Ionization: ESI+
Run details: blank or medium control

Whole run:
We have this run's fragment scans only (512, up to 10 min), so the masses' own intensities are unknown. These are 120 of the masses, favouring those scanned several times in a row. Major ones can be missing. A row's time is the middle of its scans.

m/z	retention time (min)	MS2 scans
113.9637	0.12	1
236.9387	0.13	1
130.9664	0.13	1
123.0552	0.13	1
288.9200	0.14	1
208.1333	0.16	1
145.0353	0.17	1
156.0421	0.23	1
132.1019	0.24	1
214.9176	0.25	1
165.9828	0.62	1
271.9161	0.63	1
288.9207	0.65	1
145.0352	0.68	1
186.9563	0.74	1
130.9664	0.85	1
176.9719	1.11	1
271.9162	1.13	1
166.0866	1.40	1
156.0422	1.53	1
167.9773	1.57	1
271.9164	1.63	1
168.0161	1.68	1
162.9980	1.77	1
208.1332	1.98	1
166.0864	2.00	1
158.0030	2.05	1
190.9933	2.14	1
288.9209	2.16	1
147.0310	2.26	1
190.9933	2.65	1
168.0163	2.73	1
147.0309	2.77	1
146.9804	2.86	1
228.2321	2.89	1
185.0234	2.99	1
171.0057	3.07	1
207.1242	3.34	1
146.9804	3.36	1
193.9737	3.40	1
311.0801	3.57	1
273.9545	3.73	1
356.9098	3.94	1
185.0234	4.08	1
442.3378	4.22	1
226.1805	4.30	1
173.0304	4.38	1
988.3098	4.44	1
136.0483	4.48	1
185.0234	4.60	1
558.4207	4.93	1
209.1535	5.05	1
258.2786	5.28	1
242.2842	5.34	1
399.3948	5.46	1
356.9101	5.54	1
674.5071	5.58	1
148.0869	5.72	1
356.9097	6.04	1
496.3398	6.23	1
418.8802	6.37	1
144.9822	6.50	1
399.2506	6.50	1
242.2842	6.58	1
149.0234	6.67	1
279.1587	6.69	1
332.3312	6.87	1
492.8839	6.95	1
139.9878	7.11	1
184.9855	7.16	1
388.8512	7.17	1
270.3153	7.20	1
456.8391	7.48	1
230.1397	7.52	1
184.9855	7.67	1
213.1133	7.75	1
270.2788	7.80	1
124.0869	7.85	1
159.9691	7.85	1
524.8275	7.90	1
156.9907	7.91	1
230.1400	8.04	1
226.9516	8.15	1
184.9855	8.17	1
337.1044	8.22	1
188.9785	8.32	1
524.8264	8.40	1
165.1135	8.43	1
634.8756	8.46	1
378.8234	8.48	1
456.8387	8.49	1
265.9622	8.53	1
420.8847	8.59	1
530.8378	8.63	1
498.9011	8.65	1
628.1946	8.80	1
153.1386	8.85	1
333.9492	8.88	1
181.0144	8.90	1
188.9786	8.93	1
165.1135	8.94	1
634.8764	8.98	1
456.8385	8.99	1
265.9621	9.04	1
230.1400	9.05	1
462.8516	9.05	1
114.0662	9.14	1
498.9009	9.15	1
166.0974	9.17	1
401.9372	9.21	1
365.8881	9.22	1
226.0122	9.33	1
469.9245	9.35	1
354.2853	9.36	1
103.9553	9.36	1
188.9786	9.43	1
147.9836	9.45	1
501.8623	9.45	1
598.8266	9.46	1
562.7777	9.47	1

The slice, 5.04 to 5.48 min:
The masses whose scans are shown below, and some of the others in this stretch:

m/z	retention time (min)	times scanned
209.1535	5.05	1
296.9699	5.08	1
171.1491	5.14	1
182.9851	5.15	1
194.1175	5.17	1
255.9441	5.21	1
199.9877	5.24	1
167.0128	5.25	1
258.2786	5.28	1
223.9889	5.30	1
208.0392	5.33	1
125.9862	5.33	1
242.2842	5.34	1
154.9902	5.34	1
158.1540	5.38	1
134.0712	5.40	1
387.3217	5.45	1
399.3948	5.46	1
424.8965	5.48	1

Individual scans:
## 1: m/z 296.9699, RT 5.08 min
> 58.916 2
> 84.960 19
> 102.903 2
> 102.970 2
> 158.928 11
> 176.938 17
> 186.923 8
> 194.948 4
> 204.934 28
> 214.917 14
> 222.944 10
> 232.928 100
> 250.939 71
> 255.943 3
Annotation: Likely inorganic or metal-containing ion.

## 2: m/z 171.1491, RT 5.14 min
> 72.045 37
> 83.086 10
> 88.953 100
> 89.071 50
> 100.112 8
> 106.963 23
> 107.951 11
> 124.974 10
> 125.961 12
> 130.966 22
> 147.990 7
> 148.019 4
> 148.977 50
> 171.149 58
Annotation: C9H19N2O+; most likely C9H18N2O as [M+H]+. No structure assigned. Some main peaks are unassigned, so the spectrum may be mixed.

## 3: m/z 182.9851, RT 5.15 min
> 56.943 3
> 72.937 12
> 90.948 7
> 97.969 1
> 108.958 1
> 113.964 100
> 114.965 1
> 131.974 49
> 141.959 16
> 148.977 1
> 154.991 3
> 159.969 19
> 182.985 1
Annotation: Likely inorganic or metal-containing ion.

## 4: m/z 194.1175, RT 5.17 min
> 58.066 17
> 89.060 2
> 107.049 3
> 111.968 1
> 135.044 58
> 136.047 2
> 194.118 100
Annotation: Neutral losses: C3H9N to 135.044. Tentatively (4-carboxyphenyl)methyl-trimethylazanium, C[N+](C)(C)Cc1ccc(C(=O)O)cc1 (C11H16NO2, [M]+).
Chance of each structure for C11H16NO2 [M]+: (4-carboxyphenyl)methyl-trimethylazanium, C[N+](C)(C)Cc1ccc(C(=O)O)cc1 (58%); (3-carboxyphenyl)methyl-trimethylazanium, C[N+](C)(C)Cc1cccc(C(=O)O)c1 (6%); something else (36%)

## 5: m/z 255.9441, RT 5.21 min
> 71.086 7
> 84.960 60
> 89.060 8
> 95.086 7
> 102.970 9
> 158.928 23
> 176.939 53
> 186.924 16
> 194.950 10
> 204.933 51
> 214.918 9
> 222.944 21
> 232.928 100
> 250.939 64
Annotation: Likely inorganic or metal-containing ion.

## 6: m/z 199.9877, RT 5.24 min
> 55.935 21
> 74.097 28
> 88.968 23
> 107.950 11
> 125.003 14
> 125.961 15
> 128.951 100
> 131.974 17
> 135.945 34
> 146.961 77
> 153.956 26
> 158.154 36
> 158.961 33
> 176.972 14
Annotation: Likely inorganic or metal-containing ion.

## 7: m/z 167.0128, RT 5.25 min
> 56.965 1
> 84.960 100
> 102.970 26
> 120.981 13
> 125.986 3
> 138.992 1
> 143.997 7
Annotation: Likely inorganic or metal-containing ion.

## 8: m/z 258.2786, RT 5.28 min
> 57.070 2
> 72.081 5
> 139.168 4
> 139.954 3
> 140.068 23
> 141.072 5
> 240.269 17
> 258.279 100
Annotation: Neutral losses: H2O to 240.269. C16H36NO+; most likely C16H35NO as [M+H]+. No structure assigned.

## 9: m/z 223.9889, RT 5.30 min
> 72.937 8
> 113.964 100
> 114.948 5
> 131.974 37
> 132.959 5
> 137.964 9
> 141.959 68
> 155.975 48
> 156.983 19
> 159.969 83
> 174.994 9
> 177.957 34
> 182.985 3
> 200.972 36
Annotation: Likely inorganic or metal-containing ion.

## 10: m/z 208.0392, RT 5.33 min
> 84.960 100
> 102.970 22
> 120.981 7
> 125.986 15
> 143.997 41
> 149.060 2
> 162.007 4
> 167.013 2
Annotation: Reads as calcium adduct ion (CaC7H10N3O2+).

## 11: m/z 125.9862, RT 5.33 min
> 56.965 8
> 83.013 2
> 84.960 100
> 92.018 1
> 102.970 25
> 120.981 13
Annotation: Reads as calcium adduct ion (CaC3H4NO2+).

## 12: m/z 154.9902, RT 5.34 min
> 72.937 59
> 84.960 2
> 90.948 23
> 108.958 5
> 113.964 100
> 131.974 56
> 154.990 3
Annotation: Likely inorganic or metal-containing ion.

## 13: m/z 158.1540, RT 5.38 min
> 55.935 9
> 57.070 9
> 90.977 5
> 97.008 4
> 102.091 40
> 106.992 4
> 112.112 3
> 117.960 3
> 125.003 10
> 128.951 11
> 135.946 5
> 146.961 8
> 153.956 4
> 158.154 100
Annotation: Neutral losses: C4H8 to 102.091. C9H20NO+; most likely C9H19NO as [M+H]+. No structure assigned.

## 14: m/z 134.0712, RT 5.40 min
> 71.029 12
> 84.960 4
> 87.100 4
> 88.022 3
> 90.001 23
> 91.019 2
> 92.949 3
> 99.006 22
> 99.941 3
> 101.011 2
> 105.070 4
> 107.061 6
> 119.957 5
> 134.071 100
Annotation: Neutral losses: HCN to 107.061. Ion formula probably C7H8N3+. A better scan would help confirm this.

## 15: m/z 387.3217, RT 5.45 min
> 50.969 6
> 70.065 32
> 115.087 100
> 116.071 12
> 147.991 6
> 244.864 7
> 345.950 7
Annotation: Likely 3-hydroxyhexadecanoyl ornithine, CCCCCCCCCCCCCC(O)CC(=O)NC(CCCN)C(=O)O or a close isomer (C21H42N2O4, [M+H]+). Class: Carboxylic acids and derivatives.
Chance of each structure for C21H42N2O4 [M+H]+: 3-hydroxyhexadecanoyl ornithine, CCCCCCCCCCCCCC(O)CC(=O)NC(CCCN)C(=O)O (49%); something else (51%)

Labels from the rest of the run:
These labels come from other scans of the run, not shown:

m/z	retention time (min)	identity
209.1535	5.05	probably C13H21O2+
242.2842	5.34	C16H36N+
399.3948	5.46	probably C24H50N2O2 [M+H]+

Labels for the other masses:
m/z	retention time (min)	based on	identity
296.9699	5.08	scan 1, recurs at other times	probably an inorganic or metal-containing ion (perhaps background, or a peak's tail)
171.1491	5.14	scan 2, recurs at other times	probably C9H18N2O [M+H]+ (the spectrum may be mixed) (perhaps background, or a peak's tail)
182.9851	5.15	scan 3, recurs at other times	probably an inorganic or metal-containing ion (perhaps background, or a peak's tail)
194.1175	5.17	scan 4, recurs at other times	tentatively (4-carboxyphenyl)methyl-trimethylazanium, C11H16NO2 [M]+, usually a lab contaminant (perhaps background, or a peak's tail)
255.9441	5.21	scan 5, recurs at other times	probably an inorganic or metal-containing ion (perhaps background, or a peak's tail)
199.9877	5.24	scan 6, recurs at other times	probably an inorganic or metal-containing ion (perhaps background, or a peak's tail)
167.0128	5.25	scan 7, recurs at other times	probably an inorganic or metal-containing ion (perhaps background, or a peak's tail)
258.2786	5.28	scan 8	probably C16H35NO [M+H]+
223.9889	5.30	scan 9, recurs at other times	probably an inorganic or metal-containing ion (perhaps background, or a peak's tail)
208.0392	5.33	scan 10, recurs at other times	probably a calcium adduct ion (perhaps background, or a peak's tail)
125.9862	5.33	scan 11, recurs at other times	probably a calcium adduct ion (perhaps background, or a peak's tail)
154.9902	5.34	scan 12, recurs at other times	probably an inorganic or metal-containing ion (perhaps background, or a peak's tail)
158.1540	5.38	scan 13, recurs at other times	probably C9H19NO [M+H]+ (perhaps background, or a peak's tail)
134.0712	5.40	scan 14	tentatively C7H8N3+
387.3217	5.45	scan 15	likely 3-hydroxyhexadecanoyl ornithine or an isomer, C21H42N2O4 [M+H]+
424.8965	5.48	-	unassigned